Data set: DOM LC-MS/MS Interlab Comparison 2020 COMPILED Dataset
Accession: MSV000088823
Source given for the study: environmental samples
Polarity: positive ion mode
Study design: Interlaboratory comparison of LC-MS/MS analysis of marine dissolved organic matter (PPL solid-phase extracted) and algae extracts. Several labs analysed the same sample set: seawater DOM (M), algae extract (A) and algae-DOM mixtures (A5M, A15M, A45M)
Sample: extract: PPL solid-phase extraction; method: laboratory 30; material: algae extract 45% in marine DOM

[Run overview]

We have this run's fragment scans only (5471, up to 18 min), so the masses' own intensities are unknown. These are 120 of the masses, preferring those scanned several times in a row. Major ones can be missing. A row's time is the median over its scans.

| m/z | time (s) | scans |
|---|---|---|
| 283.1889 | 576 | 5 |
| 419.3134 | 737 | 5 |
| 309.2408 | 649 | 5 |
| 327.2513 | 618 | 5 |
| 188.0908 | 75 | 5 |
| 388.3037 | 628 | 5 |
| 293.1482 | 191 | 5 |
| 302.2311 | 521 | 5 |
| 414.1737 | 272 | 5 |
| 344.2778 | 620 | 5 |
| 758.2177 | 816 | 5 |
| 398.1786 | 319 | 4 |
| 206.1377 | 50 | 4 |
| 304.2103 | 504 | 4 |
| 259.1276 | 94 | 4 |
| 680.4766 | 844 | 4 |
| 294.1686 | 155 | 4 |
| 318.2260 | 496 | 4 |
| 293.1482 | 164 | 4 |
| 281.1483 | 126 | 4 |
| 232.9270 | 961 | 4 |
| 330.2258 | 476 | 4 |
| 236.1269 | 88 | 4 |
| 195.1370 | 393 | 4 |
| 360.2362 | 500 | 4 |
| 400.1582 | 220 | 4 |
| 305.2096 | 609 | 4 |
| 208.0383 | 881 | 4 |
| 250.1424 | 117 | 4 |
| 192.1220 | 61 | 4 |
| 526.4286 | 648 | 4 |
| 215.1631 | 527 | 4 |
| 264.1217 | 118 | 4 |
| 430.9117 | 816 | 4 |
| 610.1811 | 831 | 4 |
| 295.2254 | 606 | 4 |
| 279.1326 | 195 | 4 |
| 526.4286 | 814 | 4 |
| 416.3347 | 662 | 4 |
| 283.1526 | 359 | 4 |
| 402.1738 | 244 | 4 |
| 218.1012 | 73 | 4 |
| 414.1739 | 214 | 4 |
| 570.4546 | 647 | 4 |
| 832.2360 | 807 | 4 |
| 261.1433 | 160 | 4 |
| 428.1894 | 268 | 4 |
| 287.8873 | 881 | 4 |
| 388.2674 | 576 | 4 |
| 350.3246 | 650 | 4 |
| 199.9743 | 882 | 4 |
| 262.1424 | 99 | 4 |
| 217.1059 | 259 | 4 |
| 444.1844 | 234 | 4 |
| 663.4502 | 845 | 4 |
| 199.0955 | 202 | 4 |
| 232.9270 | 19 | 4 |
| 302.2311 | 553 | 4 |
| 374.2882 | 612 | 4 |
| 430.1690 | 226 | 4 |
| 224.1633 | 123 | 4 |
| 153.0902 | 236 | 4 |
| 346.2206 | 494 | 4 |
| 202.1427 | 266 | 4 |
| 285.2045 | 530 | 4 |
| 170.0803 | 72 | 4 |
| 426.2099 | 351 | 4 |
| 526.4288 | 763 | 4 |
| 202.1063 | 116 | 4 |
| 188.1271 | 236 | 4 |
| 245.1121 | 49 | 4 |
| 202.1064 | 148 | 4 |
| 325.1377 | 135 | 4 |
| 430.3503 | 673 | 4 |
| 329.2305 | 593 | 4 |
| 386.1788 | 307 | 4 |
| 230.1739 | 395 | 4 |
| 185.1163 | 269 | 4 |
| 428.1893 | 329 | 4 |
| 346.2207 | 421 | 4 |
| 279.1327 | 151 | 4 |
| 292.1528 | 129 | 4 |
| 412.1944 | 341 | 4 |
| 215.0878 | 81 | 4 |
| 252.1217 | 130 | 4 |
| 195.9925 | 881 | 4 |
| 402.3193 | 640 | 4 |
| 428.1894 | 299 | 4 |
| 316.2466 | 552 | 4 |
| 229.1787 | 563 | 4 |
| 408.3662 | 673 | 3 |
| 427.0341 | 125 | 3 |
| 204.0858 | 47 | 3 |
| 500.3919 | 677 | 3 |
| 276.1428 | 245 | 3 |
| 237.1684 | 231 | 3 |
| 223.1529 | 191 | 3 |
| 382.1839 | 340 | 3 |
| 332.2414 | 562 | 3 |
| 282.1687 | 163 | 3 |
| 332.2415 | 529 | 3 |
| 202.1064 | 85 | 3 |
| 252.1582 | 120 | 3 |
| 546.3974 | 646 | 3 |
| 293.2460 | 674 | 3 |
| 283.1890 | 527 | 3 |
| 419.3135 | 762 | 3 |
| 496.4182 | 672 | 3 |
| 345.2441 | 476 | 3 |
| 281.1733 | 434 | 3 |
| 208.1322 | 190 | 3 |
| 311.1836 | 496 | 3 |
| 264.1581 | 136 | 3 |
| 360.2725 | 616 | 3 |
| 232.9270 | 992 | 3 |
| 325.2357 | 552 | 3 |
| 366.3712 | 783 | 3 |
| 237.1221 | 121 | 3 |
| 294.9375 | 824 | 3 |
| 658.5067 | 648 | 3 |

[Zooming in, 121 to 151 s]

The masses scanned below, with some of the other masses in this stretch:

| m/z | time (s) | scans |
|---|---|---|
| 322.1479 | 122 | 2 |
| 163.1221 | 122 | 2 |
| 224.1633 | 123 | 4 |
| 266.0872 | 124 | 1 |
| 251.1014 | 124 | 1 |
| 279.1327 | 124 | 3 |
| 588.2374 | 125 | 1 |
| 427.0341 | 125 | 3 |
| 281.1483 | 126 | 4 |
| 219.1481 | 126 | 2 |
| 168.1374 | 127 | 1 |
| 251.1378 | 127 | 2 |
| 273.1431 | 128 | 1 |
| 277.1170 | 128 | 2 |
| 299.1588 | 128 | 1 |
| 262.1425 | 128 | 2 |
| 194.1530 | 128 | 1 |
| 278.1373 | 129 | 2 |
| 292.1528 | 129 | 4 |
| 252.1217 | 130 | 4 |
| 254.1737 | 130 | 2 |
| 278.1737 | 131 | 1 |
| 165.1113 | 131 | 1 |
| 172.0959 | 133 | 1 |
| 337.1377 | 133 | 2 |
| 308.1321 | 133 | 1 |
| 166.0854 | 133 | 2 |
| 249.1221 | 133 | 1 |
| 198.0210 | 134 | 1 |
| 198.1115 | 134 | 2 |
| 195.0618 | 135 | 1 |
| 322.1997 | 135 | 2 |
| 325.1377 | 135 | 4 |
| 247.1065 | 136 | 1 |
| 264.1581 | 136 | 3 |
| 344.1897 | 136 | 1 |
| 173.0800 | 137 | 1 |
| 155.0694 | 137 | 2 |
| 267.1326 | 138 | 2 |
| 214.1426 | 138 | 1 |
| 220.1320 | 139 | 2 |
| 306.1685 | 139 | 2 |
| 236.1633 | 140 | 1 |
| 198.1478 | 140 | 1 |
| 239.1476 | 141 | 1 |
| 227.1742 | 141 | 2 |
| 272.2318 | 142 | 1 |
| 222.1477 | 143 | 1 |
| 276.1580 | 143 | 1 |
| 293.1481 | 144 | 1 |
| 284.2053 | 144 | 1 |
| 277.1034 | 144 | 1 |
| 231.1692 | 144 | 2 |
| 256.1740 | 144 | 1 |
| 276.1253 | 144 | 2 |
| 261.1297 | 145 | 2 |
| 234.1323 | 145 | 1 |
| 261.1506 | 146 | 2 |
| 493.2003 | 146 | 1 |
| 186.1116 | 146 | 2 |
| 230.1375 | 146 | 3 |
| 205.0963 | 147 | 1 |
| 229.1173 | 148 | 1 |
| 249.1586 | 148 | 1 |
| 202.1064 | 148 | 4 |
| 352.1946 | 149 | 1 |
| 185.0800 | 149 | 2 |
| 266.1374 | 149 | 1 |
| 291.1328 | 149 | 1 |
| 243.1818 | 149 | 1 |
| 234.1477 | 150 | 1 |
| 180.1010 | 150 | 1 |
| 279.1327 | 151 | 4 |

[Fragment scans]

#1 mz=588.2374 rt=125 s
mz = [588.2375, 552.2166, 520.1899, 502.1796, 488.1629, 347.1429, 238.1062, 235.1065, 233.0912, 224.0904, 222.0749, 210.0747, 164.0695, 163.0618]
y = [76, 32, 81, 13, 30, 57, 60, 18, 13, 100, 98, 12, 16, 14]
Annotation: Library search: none. Formula candidates: C25H38N3O13+, score 0.15. Neutral losses: 2 H2O to 552.2166.

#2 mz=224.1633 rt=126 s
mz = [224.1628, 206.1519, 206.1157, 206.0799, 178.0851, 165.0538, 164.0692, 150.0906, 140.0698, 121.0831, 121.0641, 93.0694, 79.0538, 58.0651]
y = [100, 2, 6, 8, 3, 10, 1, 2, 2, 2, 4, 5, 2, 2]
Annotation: Tentative composition C13H22NO2+. This scan alone may not settle the call.

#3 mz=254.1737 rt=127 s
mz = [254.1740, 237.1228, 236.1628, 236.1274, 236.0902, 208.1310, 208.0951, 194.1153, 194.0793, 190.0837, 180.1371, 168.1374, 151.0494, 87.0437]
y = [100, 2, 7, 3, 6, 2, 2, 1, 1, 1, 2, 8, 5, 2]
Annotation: Tentative composition C14H24NO3+.

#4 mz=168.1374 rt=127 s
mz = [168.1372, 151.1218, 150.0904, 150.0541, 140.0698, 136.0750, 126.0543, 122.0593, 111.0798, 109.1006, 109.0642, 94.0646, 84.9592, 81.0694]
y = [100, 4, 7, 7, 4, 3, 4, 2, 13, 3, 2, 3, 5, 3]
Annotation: Ion C10H18NO+, likely [M+H]+ of C10H17NO; structure open.

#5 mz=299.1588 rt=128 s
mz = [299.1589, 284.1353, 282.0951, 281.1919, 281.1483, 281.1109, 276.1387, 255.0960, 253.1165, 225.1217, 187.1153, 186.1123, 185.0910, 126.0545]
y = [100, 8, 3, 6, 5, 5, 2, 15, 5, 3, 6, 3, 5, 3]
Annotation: Ion C14H23N2O5+, likely [M+H]+ of C14H22N2O5; structure open.
Fragment ions:
299.1589 = precursor
284.1353 = C13H20N2O5+•
281.1483 = C14H21N2O4+ (loss of H2O)
255.0960 = C11H15N2O5+ (loss of C3H8)
253.1165 = C12H17N2O4+ (loss of C2H6O)
225.1217 = C11H17N2O3+ (loss of C3H6O2)
186.1123 = C9H16NO3+ (loss of C5H7NO2)
185.0910 = C8H13N2O3+ (loss of C6H10O2)
126.0545 = C6H8NO2+ (loss of C8H15NO3)

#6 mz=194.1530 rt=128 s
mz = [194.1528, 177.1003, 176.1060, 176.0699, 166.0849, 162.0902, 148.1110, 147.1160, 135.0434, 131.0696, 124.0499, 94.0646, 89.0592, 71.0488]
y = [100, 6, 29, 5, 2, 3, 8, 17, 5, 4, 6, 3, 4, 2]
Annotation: Ion C12H20NO+, likely [M+H]+ of C12H19NO; structure open.

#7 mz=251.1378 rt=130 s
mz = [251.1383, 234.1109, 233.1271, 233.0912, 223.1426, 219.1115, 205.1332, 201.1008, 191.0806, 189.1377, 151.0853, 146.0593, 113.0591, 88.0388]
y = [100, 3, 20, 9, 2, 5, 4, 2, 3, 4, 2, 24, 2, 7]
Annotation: Ion C13H19N2O3+, likely [M+H]+ of C13H18N2O3; structure open.
Fragment ions:
251.1383 = precursor
234.1109 = C13H16NO3+ (loss of NH3)
233.1271 = C13H17N2O2+ (loss of H2O)
223.1426 = C12H19N2O2+ (loss of CO)
219.1115 = C12H15N2O2+ (loss of CH4O)
205.1332 = C12H17N2O+ (loss of CH2O2)
201.1008 = C12H13N2O+
191.0806 = C10H11N2O2+ (loss of C3H8O)
189.1377 = C12H17N2+ (loss of CH2O3)
151.0853 = C8H11N2O+ (loss of C5H8O2)
146.0593 = C9H8NO+ (loss of C4H11NO2)
113.0591 = C6H9O2+ (loss of C7H10N2O)
88.0388 = C3H6NO2+ (loss of C10H13NO)

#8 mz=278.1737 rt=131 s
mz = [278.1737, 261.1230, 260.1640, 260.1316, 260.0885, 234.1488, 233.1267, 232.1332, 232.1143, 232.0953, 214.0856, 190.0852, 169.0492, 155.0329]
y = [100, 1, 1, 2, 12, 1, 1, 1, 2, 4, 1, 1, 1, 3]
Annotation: Ion formula C16H24NO3+; adduct and structure open. This scan alone may not settle the call.

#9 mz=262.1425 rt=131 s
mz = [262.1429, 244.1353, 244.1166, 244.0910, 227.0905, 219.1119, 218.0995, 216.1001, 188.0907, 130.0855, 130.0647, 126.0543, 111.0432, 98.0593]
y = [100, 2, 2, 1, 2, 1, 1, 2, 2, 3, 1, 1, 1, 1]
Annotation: Ion C15H20NO3+, likely [M+H]+ of C15H19NO3; structure open.
Fragment ions:
262.1429 = precursor
216.1001 = C13H14NO2+ (loss of C2H6O)
130.0855 = C6H12NO2+ (loss of C9H8O)
130.0647 = C9H8N+ (loss of C6H12O3)
126.0543 = C6H8NO2+ (loss of C9H12O)
111.0432 = C6H7O2+ (loss of C9H13NO)
98.0593 = C5H8NO+ (loss of C10H12O2)

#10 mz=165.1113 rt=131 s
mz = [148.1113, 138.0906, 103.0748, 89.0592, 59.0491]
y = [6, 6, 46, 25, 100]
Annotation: Likely Triethylene glycol monomethyl ether, COCCOCCOCCO (C7H16O4, [M+H]+).
Structure candidates for C7H16O4 [M+H]+, most likely first:
Triethylene glycol monomethyl ether, COCCOCCOCCO 0.74
none of these 0.26
Fragment ions:
103.0748 = C5H11O2+ (piece *CCOCCOC)
89.0592 = C4H9O2+ (loss of C3H8O2)
59.0491 = C3H7O+ (loss of C4H10O3)

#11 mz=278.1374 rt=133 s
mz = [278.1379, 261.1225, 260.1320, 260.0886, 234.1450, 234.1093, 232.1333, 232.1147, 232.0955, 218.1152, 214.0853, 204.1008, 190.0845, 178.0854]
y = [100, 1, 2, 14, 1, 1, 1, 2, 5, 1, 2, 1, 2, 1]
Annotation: Tentative composition C15H20NO4+. This scan alone may not settle the call.

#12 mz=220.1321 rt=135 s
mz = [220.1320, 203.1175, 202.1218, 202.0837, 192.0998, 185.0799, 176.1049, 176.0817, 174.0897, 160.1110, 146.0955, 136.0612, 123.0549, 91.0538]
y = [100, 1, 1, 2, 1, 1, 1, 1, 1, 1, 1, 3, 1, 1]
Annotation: Ion formula C13H18NO2+; adduct and structure open. This scan alone may not settle the call.

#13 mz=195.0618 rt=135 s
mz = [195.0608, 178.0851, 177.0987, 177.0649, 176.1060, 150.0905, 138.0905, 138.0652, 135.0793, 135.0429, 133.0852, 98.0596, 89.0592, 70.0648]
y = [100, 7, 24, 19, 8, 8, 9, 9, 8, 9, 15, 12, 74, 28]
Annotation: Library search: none. No formula scored well. Small ions: 138.0652 C6H8N3O+, 89.0592 C4H9O2+. Often a marker: 89.0592 (polyethylene glycol unit); isomers are possible.

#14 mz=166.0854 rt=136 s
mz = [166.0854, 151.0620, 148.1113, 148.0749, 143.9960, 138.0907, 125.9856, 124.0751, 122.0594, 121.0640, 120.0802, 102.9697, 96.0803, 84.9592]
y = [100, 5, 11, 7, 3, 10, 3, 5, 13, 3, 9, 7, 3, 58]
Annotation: Ion C9H12NO2+, likely [M+H]+ of C9H11NO2; structure open.

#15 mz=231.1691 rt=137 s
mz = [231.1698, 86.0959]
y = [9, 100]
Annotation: [M+H]+ of C11H22N2O3; a weak lead is H-Ile-Val-OH, CCC(C)C(N)C(=O)NC(C(=O)O)C(C)C or something close to it.
Structure candidates for C11H22N2O3 [M+H]+, most likely first:
H-Ile-Val-OH, CCC(C)C(N)C(=O)NC(C(=O)O)C(C)C 0.41
Leucylvaline, CC(C)CC(N)C(=O)NC(C(=O)O)C(C)C 0.06
none of these 0.53
Fragment ions:
231.1698 = precursor
86.0959 = C5H12N+ (loss of C6H11NO3)

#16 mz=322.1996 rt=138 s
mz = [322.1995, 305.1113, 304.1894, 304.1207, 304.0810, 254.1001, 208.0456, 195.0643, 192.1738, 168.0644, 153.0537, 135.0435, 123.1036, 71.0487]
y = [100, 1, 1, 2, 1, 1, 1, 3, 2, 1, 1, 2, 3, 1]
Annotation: Ion formula C18H28NO4+; adduct and structure open. This scan alone may not settle the call.
Fragment ions:
322.1995 = precursor
304.1894 = C18H26NO3+ (loss of H2O)
195.0643 = C10H11O4+ (loss of C8H17N)
192.1738 = C13H22N+ (loss of C5H6O4)
168.0644 = C8H10NO3+ (loss of C10H18O)
153.0537 = C8H9O3+ (loss of C10H19NO)
135.0435 = C8H7O2+ (loss of C10H21NO2)
71.0487 = C4H7O+

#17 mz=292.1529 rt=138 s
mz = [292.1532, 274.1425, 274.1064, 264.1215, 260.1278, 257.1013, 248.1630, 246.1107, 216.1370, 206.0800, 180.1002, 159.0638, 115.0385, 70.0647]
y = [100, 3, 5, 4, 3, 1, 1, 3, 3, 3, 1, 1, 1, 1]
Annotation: Ion formula C16H22NO4+; adduct and structure open.
Fragment ions:
292.1532 = precursor
274.1425 = C16H20NO3+ (loss of H2O)
264.1215 = C14H18NO4+ (loss of C2H4)
248.1630 = C15H22NO2+ (loss of CO2)
246.1107 = C14H16NO3+ (loss of C2H6O)
216.1370 = C14H18NO+ (loss of C2H4O3)
206.0800 = C11H12NO3+ (loss of C5H10O)
180.1002 = C10H14NO2+ (loss of C6H8O2)
159.0638 = C7H11O4+ (loss of C9H11N)
115.0385 = C5H7O3+ (loss of C11H15NO)
70.0647 = C4H8N+

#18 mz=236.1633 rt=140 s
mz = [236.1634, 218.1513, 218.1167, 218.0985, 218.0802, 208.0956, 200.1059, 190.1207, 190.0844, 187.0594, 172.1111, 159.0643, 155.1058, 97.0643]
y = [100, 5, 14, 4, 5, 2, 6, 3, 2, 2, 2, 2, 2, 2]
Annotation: Tentative composition C14H22NO2+.

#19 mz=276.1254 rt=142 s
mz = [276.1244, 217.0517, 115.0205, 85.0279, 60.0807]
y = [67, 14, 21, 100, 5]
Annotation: Tentative composition C12H22NO4S+.
Fragment ions:
276.1244 = precursor
217.0517 = C9H13O4S+ (loss of C3H9N)
115.0205 = C5H7OS+ (loss of C7H15NO3)
85.0279 = C4H5O2+ (loss of C8H17NO2S)
60.0807 = C3H10N+

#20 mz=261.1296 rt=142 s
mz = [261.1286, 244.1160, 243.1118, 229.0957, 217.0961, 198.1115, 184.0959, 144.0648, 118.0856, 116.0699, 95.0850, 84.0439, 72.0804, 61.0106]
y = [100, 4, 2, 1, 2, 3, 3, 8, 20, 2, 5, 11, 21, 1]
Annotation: Ion formula C10H22NaO6+; adduct and structure open. This ion alone may not settle the call.

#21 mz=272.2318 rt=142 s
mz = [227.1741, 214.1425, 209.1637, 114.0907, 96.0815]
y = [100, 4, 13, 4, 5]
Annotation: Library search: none. Formula candidates: C14H30N3O2+, score 0.59. Top candidate: [M+H]+ of C14H29N3O2. Under C14H30N3O2+: fragments: 227.1741 C12H23N2O2+, 209.1637 C12H21N2O+, 114.0907 C6H12NO+. Neutral losses: C2H7N to 227.1741.

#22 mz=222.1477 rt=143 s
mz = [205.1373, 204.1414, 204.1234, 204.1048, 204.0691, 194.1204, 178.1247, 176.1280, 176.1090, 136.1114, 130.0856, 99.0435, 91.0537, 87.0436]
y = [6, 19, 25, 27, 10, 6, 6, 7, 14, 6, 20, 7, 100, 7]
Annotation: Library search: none. Formula candidates: C13H20NO2+, score 0.16. Small ions: 136.1114 C9H14N+, 130.0856 C6H12NO2+, 99.0435 C5H7O2+, 91.0537 C7H7+, 87.0436 C4H7O2+. Often a marker: 91.0537 (benzyl or tropylium); isomers are possible.

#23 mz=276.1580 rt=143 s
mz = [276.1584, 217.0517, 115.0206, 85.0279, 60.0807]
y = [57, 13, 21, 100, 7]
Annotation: Tentative composition C16H22NO3+.
Fragment ions:
276.1584 = precursor
85.0279 = C4H5O2+ (loss of C12H17NO)
60.0807 = C3H10N+

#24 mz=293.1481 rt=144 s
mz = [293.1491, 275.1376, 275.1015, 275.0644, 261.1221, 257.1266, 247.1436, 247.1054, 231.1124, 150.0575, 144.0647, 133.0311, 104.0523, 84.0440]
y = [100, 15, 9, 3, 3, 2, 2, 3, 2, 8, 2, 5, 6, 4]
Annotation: Ion C15H21N2O4+, likely [M+H]+ of C15H20N2O4; structure open.
Fragment ions:
293.1491 = precursor
275.1376 = C15H19N2O3+ (loss of H2O)
261.1221 = C14H17N2O3+ (loss of CH4O)
257.1266 = C15H17N2O2+ (loss of 2 H2O)
247.1436 = C14H19N2O2+ (loss of CH2O2)
247.1054 = C13H15N2O3+ (loss of C2H6O)
231.1124 = C13H15N2O2+ (loss of C2H6O2)
144.0647 = C6H10NO3+ (loss of C9H11NO)
84.0440 = C4H6NO+

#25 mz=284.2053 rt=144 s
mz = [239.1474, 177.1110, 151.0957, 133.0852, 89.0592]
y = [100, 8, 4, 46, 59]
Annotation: Tentatively 3,6,9,12,15-Pentaoxaheptadecan-1-ol, CCOCCOCCOCCOCCOCCO (C12H26O6, [M+NH4]+).
Structure candidates for C12H26O6 [M+NH4]+, most likely first:
3,6,9,12,15-Pentaoxaheptadecan-1-ol, CCOCCOCCOCCOCCOCCO 0.55
none of these 0.45
Fragment ions:
239.1474 = C10H23O6+ (loss of C2H7N)
151.0957 = C6H15O4+ (loss of C6H15NO2)
133.0852 = C6H13O3+
89.0592 = C4H9O2+

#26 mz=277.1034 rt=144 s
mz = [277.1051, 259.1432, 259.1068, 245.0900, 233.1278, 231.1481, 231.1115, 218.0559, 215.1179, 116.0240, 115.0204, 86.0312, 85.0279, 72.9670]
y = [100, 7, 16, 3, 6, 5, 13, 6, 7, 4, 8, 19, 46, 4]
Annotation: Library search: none. No formula scored well. Small ions: 85.0279 C4H5O2+.

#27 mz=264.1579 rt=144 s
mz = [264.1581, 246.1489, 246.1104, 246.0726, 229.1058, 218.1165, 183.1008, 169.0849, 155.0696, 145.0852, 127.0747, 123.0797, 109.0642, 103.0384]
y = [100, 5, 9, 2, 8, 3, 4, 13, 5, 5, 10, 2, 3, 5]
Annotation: Ion C15H22NO3+, likely [M+H]+ of C15H21NO3; structure open.
Fragment ions:
264.1581 = precursor
218.1165 = C13H16NO2+ (loss of C2H6O)
183.1008 = C10H15O3+ (loss of C5H7N)
169.0849 = C9H13O3+ (loss of C6H9N)
155.0696 = C8H11O3+ (loss of C7H11N)
145.0852 = C7H13O3+ (loss of C8H9N)
127.0747 = C7H11O2+ (loss of C8H11NO)
123.0797 = C8H11O+ (loss of C7H11NO2)
109.0642 = C7H9O+ (loss of C8H13NO2)
103.0384 = C4H7O3+ (loss of C11H15N)

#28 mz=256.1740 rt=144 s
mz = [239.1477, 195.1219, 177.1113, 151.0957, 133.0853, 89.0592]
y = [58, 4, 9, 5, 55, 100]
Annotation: Best structure, with high confidence: pentaethylene glycol, OCCOCCOCCOCCOCCO (C10H22O6, [M+NH4]+).
Structure candidates for C10H22O6 [M+NH4]+, most likely first:
pentaethylene glycol, OCCOCCOCCOCCOCCO 0.91
none of these 0.09
Fragment ions:
239.1477 = C10H23O6+ (loss of NH3)
195.1219 = C8H19O5+ (piece *OCCOCCOCCOCCO)
177.1113 = C8H17O4+ (piece *CCOCCOCCOCCO)
151.0957 = C6H15O4+ (piece *OCCOCCOCCO)
133.0853 = C6H13O3+ (piece *CCOCCOCCO)
89.0592 = C4H9O2+ (piece *CCOCCO)

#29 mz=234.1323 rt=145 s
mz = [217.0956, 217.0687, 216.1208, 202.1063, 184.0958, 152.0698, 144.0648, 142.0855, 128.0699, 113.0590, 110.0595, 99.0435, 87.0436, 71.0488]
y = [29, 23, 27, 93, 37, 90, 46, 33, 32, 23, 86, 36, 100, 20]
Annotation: [M+H]+ of C10H19NO5; a weak lead is N-(4-hydroxy-5,6-dimethoxy-2-methyloxan-3-yl)acetamide, COC1OC(C)C(NC(C)=O)C(O)C1OC or something close to it. Likely class: Organooxygen compounds.
Fragment ions:
202.1063 = C9H16NO4+ (loss of CH4O)
184.0958 = C9H14NO3+
152.0698 = C8H10NO2+
144.0648 = C6H10NO3+ (loss of C4H10O2)
142.0855 = C7H12NO2+ (loss of C3H8O3)
128.0699 = C6H10NO2+ (loss of C4H10O3)
113.0590 = C6H9O2+ (loss of C4H11NO3)
110.0595 = C6H8NO+
99.0435 = C5H7O2+ (loss of C5H13NO3)
87.0436 = C4H7O2+ (loss of C6H13NO3)
71.0488 = C4H7O+ (loss of C6H13NO4)

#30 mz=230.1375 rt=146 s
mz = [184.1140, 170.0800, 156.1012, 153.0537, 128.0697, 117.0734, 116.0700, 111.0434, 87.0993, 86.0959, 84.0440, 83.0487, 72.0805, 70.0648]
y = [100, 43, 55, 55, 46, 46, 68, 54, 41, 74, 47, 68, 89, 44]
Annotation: Ion C11H20NO4+, likely [M+H]+ of C11H19NO4; structure open. Likely class: Carboxylic acids and derivatives.
Fragment ions:
170.0800 = C8H12NO3+ (loss of C3H8O)
156.1012 = C8H14NO2+ (loss of C3H6O2)
153.0537 = C8H9O3+
128.0697 = C6H10NO2+ (loss of C5H10O2)
116.0700 = C5H10NO2+ (loss of C6H10O2)
111.0434 = C6H7O2+ (loss of C5H13NO2)
86.0959 = C5H12N+ (loss of C6H8O4)
84.0440 = C4H6NO+ (loss of C7H14O3)
83.0487 = C5H7O+ (loss of C6H13NO3)
72.0805 = C4H10N+ (loss of C7H10O4)
70.0648 = C4H8N+ (loss of C7H12O4)

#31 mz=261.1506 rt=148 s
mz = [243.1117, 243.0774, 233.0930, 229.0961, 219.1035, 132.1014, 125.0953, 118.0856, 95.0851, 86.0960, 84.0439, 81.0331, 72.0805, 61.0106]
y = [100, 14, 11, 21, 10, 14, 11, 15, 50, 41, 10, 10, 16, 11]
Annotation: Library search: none. No formula scored well. Neutral losses: C3H6 to 219.1035. Small ions: 125.0953 C8H13O+, 95.0851 C7H11+.

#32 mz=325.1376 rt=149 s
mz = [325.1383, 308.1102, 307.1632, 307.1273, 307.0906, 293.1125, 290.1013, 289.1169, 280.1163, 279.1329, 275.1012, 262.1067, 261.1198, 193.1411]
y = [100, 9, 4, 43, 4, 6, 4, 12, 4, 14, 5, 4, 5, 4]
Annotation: Ion formula C15H21N2O6+; adduct and structure open.
Fragment ions:
325.1383 = precursor
307.1273 = C15H19N2O5+ (loss of H2O)
293.1125 = C14H17N2O5+ (loss of CH4O)
290.1013 = C15H16NO5+ (loss of H2O + NH3)
289.1169 = C15H17N2O4+ (loss of 2 H2O)
280.1163 = C14H18NO5+ (loss of CH3NO)
279.1329 = C14H19N2O4+ (loss of CH2O2)
275.1012 = C14H15N2O4+
262.1067 = C14H16NO4+ (loss of CH5NO2)

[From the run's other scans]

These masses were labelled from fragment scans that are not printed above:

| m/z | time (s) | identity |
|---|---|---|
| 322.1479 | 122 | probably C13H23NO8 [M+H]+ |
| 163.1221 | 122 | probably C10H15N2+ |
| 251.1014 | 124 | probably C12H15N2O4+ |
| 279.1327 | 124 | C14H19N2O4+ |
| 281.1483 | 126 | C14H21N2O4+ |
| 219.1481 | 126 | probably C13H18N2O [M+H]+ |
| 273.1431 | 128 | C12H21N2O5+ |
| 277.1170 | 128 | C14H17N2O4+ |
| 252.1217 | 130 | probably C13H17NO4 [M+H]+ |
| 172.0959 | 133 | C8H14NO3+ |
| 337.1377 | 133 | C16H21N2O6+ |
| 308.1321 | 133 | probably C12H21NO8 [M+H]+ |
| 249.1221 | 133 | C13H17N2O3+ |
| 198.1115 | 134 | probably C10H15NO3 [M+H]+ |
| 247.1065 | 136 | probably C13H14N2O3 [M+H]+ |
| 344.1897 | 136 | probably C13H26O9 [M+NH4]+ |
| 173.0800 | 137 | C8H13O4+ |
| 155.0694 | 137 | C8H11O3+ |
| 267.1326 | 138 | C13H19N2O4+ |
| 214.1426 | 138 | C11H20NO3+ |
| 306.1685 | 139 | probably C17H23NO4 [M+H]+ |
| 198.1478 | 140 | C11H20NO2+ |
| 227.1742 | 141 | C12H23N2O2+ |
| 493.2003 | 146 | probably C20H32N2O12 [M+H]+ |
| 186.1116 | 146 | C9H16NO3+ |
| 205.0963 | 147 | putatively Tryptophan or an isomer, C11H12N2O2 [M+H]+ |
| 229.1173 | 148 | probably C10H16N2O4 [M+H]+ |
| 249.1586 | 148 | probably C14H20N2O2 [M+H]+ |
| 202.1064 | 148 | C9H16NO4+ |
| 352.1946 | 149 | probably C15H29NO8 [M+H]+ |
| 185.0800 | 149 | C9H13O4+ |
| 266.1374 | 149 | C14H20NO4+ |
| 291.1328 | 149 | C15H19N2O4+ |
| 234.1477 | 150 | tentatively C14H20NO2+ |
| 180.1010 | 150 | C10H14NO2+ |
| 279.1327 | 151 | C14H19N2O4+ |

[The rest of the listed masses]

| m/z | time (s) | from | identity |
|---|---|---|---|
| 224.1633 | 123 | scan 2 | tentatively C13H22NO2+ |
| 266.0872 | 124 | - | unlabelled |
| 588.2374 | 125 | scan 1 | unlabelled |
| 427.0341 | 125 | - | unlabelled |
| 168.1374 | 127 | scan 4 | probably C10H17NO [M+H]+ |
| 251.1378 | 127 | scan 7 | probably C13H18N2O3 [M+H]+ |
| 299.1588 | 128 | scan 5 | probably C14H22N2O5 [M+H]+ |
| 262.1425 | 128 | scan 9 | probably C15H19NO3 [M+H]+ |
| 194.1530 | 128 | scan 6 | probably C12H19NO [M+H]+ |
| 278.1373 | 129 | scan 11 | tentatively C15H20NO4+ |
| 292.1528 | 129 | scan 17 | C16H22NO4+ |
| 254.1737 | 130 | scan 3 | tentatively C14H24NO3+ |
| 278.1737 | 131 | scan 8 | probably C16H24NO3+ |
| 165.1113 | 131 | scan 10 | likely Triethylene glycol monomethyl ether, C7H16O4 [M+H]+, usually a lab contaminant |
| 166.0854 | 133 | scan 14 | probably C9H11NO2 [M+H]+ |
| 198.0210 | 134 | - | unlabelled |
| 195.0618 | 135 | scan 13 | unlabelled |
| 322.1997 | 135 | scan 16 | probably C18H28NO4+ |
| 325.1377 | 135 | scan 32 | C15H21N2O6+ |
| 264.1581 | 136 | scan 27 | probably C15H21NO3 [M+H]+ |
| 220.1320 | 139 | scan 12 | probably C13H18NO2+ |
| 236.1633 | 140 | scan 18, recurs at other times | tentatively C14H22NO2+ (perhaps background, or a peak's tail) |
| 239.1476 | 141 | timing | probably [M+H]+ of the molecule that gives 256.1740 (pentaethylene glycol), usually a lab contaminant |
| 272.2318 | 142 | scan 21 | unlabelled |
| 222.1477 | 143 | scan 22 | unlabelled |
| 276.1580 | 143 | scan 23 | tentatively C16H22NO3+ |
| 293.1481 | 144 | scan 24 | probably C15H20N2O4 [M+H]+ |
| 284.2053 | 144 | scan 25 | tentatively 3,6,9,12,15-Pentaoxaheptadecan-1-ol, C12H26O6 [M+NH4]+, usually a lab contaminant |
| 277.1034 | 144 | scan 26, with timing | probably [M+K]+ of the molecule that gives 256.1740 (pentaethylene glycol), usually a lab contaminant |
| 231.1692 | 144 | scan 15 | tentatively H-Ile-Val-OH or an isomer, C11H22N2O3 [M+H]+ |
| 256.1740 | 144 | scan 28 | pentaethylene glycol, C10H22O6 [M+NH4]+, usually a lab contaminant |
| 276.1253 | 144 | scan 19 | tentatively C12H22NO4S+ |
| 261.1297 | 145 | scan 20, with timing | probably [M+Na]+ of the molecule that gives 256.1740 (pentaethylene glycol), usually a lab contaminant |
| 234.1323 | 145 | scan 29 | tentatively N-(4-hydroxy-5,6-dimethoxy-2-methyloxan-3-yl)acetamide or an isomer, C10H19NO5 [M+H]+ |
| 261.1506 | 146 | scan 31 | unlabelled |
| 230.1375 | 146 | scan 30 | probably C11H19NO4 [M+H]+ |
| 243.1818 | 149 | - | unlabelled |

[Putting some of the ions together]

- At 144 s, 4 masses probably come from one molecule, pentaethylene glycol (C10H22O6), usually a lab contaminant: 256.1740 [M+NH4]+, 239.1476 [M+H]+, 261.1297 [M+Na]+ and 277.1034 [M+K]+.